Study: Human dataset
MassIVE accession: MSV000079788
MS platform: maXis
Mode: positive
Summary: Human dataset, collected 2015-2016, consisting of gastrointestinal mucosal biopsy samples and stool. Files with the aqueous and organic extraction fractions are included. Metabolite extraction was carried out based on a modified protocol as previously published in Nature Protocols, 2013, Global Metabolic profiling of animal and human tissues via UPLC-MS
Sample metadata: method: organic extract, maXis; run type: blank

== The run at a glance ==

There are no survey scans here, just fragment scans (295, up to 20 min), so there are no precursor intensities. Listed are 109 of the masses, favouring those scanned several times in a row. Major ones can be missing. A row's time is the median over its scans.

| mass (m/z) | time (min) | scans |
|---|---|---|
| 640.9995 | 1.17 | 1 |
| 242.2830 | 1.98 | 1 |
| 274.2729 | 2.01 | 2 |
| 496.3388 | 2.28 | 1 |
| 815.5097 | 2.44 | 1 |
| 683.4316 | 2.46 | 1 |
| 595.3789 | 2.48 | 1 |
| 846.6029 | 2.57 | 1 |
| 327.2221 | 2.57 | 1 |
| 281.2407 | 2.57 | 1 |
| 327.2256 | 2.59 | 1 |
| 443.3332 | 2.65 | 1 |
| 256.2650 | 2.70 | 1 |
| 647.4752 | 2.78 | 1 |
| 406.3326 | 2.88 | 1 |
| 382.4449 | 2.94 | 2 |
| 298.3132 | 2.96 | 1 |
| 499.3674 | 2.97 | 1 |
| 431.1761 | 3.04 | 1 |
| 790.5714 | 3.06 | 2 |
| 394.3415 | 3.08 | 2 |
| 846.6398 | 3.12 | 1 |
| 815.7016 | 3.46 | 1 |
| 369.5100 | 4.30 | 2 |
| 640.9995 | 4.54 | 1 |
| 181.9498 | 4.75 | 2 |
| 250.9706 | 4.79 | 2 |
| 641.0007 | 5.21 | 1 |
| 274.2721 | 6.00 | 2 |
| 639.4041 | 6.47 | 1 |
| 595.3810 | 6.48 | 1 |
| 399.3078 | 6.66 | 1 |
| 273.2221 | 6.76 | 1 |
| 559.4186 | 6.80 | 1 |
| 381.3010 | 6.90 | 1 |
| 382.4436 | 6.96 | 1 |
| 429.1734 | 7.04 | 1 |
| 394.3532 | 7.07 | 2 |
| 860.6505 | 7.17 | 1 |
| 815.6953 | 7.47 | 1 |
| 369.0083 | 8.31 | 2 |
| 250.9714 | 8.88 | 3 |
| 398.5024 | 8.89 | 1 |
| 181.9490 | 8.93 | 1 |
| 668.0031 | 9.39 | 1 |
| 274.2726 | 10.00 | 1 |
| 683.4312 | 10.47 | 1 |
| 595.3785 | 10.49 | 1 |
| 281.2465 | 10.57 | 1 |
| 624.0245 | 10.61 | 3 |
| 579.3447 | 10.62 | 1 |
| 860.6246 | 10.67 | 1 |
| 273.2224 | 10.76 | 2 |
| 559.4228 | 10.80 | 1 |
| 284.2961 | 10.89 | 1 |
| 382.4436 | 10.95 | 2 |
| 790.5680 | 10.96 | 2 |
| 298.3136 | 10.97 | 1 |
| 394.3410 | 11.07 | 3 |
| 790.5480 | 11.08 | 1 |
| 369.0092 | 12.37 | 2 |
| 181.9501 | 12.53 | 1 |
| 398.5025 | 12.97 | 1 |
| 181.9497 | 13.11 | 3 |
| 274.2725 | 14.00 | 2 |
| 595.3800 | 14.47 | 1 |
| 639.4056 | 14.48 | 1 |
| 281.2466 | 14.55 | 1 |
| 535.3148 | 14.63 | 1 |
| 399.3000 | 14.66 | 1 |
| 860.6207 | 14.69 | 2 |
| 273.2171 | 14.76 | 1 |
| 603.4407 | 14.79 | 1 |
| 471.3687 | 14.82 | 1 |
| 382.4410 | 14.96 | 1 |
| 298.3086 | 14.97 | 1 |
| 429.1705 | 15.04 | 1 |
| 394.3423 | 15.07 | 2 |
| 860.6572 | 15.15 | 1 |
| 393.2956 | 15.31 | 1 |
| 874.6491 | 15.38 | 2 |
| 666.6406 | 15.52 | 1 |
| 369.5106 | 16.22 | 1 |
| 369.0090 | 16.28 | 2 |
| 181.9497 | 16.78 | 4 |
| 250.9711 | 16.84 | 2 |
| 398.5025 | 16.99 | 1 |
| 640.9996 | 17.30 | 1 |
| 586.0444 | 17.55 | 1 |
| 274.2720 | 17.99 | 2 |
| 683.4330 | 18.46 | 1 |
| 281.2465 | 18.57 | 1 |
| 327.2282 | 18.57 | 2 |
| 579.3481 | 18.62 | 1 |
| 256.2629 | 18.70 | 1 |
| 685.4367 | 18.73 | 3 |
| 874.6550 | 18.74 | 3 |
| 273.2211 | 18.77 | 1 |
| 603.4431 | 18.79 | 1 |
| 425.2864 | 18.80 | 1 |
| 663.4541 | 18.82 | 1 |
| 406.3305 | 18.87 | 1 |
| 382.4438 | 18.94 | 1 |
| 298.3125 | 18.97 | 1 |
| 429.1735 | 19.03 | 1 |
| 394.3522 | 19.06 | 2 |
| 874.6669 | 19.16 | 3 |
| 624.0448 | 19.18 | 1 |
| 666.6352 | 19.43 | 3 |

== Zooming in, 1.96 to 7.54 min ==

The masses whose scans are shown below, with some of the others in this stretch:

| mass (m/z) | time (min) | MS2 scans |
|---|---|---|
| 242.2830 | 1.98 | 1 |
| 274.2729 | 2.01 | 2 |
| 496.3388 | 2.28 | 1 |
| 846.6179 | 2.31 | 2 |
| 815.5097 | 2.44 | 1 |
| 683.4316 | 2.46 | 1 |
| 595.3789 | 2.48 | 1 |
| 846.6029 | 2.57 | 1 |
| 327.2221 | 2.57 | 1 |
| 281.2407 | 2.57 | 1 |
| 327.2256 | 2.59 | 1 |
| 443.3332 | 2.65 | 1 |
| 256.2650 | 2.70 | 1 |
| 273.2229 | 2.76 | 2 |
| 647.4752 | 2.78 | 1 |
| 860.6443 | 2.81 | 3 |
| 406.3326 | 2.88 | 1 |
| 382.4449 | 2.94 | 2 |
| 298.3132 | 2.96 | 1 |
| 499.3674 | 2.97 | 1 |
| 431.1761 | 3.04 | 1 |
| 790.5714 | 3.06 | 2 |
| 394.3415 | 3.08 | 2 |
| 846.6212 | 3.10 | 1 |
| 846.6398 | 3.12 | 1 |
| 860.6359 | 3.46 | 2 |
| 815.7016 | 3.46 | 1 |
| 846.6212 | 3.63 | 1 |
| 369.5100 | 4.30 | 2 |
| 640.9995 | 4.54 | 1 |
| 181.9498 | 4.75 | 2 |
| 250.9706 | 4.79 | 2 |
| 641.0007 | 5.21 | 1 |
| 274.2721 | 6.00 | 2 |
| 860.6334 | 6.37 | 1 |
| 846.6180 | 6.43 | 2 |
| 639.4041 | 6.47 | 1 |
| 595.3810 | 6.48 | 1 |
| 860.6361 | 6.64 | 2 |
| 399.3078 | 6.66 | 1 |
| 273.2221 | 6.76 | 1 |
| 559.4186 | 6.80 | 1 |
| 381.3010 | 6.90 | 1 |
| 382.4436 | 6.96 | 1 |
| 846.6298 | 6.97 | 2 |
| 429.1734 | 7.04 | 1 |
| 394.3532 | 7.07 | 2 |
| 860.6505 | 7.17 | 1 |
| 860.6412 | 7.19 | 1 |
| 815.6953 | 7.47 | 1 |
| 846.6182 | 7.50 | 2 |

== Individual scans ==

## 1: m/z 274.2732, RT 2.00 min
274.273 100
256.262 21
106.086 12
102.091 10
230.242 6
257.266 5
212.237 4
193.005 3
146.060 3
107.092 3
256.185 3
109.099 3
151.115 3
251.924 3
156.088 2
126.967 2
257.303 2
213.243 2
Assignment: Ion formula C16H36NO2+; adduct and structure open.

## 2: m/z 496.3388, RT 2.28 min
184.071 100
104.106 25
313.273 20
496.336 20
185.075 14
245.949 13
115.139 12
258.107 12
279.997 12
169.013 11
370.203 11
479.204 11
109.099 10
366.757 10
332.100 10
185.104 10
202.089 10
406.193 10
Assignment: lysophosphatidylcholine; LPC 16:0; C24H50NO7P; [M+H]+.

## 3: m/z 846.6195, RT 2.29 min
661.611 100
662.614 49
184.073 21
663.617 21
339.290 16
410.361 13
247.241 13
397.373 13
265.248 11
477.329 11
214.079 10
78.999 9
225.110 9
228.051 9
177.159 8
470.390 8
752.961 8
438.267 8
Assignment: [M+H]+ of PS 40:1, C46H88NO10P (rule-based lipid annotation).

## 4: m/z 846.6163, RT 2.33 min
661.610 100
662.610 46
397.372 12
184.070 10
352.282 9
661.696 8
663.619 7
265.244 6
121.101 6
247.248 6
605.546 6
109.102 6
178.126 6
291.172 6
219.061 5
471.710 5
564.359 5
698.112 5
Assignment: Fragments are those of a phosphatidylserine. Mass fits PS 40:1, C46H88NO10P, as [M+H]+.

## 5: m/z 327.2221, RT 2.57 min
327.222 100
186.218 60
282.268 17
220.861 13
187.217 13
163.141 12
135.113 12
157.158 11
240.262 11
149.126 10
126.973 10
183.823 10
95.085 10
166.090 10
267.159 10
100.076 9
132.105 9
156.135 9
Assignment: Small ions: 100.076 C5H10NO+.

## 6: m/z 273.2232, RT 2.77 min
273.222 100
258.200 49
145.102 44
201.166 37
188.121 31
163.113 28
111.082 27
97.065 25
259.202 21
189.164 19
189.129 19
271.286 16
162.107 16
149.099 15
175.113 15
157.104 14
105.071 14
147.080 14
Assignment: Ion formula C19H29O+; adduct and structure open. A better scan would help confirm this.

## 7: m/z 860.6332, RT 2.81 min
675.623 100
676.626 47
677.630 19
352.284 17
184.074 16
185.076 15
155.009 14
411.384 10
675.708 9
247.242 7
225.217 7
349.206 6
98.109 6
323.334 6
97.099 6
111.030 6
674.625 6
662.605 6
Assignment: PS 41:1, C47H90NO10P, [M+H]+; phosphatidylserine by its class-specific fragments. Only the total of carbons and double bonds is known.

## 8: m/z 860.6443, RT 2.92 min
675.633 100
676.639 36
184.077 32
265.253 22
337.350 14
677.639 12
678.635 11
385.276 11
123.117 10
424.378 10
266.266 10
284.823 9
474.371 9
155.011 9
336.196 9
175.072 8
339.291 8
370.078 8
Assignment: Small ions: 123.117 C9H15+.

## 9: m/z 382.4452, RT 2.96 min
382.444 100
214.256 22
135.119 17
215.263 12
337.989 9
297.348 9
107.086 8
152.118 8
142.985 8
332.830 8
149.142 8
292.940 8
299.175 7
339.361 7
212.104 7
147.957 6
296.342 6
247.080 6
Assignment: Small ions: 107.086 C8H11+.

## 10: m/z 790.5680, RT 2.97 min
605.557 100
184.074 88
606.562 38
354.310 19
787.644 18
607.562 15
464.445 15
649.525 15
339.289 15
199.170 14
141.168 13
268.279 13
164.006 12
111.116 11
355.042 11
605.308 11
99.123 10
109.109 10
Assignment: Level 3: PC O-38:7 | C46H80NO7P | [M+H]+.

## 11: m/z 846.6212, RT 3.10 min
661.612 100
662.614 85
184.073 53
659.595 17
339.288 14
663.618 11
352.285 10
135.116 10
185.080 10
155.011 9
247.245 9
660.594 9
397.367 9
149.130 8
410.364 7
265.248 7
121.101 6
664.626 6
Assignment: Level 3: PS 40:1 | C46H88NO10P | [M+H]+.

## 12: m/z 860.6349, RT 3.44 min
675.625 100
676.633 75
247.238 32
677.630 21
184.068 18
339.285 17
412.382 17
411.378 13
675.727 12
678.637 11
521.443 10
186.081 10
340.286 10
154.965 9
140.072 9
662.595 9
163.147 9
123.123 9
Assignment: Level 3: PS 41:1 | C47H90NO10P | [M+H]+.

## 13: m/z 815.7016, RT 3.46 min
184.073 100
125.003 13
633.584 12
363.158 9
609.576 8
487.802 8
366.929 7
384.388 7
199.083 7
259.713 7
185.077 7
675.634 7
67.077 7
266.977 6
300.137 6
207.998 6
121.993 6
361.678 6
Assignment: Fragments are those of a sphingomyelin. Mass fits SM 42:1;O2, C47H95N2O6P, as [M+H]+.

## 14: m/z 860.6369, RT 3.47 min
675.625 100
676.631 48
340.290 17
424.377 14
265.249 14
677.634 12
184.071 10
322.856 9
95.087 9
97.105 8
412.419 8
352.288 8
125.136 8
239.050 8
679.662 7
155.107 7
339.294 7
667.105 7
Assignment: PS 41:1, C47H90NO10P, [M+H]+; phosphatidylserine by its class-specific fragments.

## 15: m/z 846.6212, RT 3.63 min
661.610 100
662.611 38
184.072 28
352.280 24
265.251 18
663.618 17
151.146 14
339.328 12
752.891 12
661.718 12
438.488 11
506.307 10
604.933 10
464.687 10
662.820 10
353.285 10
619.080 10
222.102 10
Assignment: Fragments are those of a phosphatidylserine. Mass fits PS 40:1, C46H88NO10P, as [M+H]+.

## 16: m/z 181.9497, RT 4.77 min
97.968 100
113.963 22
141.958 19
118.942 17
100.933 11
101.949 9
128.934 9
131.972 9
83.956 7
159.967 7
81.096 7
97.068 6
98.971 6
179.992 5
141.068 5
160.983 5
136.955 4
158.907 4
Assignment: Likely inorganic or metal-containing ion. (p = 0.80)

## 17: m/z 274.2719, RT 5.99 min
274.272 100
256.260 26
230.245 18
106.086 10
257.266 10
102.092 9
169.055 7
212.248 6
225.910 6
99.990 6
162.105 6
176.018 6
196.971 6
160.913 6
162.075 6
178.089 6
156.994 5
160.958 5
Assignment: Tentative composition C16H36NO2+.

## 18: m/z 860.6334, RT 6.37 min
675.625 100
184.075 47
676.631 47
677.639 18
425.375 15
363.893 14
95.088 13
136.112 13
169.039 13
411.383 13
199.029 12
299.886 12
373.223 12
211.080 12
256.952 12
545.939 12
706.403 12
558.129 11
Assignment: Level 3: PS 41:1 | C47H90NO10P | [M+H]+. Sum composition; the individual chains are not resolved.

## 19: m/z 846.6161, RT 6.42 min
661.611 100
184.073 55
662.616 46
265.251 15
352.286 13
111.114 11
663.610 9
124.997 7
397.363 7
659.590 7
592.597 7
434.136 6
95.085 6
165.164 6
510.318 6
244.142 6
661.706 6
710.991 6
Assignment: Lipid: PS 40:1 (C46H88NO10P, [M+H]+).

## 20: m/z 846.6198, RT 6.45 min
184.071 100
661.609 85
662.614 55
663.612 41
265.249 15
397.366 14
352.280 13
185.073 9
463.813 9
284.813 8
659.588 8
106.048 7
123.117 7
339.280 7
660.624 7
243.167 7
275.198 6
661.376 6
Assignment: phosphatidylserine; PS 40:1; C46H88NO10P; [M+H]+.

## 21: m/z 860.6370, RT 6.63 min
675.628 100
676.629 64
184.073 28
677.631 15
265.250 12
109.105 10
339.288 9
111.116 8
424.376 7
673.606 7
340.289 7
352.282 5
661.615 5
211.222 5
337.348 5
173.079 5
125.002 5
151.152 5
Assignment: phosphatidylserine; PS 41:1; C47H90NO10P; [M+H]+.

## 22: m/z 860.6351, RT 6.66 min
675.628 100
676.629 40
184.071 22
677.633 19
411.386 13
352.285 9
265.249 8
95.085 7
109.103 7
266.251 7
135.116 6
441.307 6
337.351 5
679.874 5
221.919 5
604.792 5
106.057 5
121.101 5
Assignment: Lipid: PS 41:1 (C47H90NO10P, [M+H]+). Sum composition; the individual chains are not resolved.

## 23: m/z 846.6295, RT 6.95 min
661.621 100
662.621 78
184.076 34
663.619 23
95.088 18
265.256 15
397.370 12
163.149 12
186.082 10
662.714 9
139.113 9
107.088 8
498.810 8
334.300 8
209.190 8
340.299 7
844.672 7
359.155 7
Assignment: Unassigned.

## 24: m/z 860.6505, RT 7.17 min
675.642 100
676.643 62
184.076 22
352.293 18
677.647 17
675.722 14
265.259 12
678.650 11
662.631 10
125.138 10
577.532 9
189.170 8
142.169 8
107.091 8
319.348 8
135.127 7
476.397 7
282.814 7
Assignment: Tentative composition C51H91NO7P+.

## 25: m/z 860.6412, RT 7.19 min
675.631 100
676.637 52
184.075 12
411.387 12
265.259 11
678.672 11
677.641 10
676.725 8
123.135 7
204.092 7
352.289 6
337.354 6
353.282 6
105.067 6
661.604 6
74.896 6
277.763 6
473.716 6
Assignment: No annotation.

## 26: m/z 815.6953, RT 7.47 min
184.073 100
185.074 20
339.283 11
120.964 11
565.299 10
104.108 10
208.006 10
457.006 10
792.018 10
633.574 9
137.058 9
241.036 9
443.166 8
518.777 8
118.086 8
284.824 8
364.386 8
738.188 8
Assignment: Ion C47H96N2O6P+, likely [M+H]+ of C47H95N2O6P; structure open. (p = 0.74)

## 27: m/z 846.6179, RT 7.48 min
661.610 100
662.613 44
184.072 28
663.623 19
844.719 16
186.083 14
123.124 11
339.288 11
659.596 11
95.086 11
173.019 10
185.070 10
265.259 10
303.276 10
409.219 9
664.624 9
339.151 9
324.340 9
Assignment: PS 40:1, C46H88NO10P, [M+H]+; phosphatidylserine by its class-specific fragments. Only the total of carbons and double bonds is known.

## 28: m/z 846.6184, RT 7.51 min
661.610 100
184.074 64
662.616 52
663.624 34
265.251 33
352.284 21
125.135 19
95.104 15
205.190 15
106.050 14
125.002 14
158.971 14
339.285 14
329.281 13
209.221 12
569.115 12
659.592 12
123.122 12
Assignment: phosphatidylserine; PS 40:1; C46H88NO10P; [M+H]+.

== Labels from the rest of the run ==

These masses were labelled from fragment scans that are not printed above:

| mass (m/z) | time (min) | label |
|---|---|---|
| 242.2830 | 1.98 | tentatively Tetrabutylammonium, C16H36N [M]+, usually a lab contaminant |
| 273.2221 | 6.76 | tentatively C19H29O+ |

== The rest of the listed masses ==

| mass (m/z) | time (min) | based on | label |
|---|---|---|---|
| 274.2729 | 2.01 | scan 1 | probably C16H36NO2+ |
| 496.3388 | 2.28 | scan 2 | LPC 16:0, C24H50NO7P [M+H]+ |
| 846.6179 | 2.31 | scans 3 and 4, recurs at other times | PS 40:1, C46H88NO10P [M+H]+ (perhaps background, or a peak's tail) |
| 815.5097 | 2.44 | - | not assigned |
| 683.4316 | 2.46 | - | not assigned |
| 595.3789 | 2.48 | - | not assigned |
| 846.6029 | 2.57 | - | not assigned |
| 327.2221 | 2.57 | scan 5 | not assigned |
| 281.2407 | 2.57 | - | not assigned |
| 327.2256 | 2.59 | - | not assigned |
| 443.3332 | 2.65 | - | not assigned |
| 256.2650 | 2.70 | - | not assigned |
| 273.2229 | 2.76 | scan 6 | probably C19H29O+ |
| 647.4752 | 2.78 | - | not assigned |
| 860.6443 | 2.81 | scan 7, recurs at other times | PS 41:1, C47H90NO10P [M+H]+ (perhaps background, or a peak's tail) |
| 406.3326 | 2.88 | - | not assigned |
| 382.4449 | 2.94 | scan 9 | not assigned |
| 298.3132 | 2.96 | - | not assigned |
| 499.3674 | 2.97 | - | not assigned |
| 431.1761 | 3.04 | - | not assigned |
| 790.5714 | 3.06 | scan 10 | PC O-38:7, C46H80NO7P [M+H]+ |
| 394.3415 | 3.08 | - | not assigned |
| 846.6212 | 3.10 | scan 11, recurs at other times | PS 40:1, C46H88NO10P [M+H]+ (perhaps background, or a peak's tail) |
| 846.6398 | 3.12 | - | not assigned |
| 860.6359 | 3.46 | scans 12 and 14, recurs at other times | PS 41:1, C47H90NO10P [M+H]+ (perhaps background, or a peak's tail) |
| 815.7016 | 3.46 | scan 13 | SM 42:1;O2, C47H95N2O6P [M+H]+ |
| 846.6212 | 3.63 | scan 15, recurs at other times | PS 40:1, C46H88NO10P [M+H]+ (perhaps background, or a peak's tail) |
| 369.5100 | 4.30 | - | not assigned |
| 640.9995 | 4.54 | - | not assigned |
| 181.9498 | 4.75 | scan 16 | probably an inorganic or metal-containing ion |
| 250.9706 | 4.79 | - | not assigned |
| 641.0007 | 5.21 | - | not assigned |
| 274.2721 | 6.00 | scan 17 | tentatively C16H36NO2+ |
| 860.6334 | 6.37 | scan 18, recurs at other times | PS 41:1, C47H90NO10P [M+H]+ (perhaps background, or a peak's tail) |
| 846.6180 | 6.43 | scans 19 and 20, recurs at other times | PS 40:1, C46H88NO10P [M+H]+ (perhaps background, or a peak's tail) |
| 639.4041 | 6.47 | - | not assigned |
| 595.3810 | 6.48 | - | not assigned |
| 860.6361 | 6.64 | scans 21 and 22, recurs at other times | PS 41:1, C47H90NO10P [M+H]+ (perhaps background, or a peak's tail) |
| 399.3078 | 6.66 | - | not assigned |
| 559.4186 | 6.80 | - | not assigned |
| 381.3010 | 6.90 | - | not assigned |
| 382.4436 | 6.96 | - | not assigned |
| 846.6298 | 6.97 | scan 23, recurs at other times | not assigned (perhaps background, or a peak's tail) |
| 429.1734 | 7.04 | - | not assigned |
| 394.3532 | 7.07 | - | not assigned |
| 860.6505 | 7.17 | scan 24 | tentatively C51H91NO7P+ |
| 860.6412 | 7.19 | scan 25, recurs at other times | not assigned (perhaps background, or a peak's tail) |
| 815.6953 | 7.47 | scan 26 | probably C47H95N2O6P [M+H]+ |
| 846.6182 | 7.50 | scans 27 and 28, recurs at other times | PS 40:1, C46H88NO10P [M+H]+ (perhaps background, or a peak's tail) |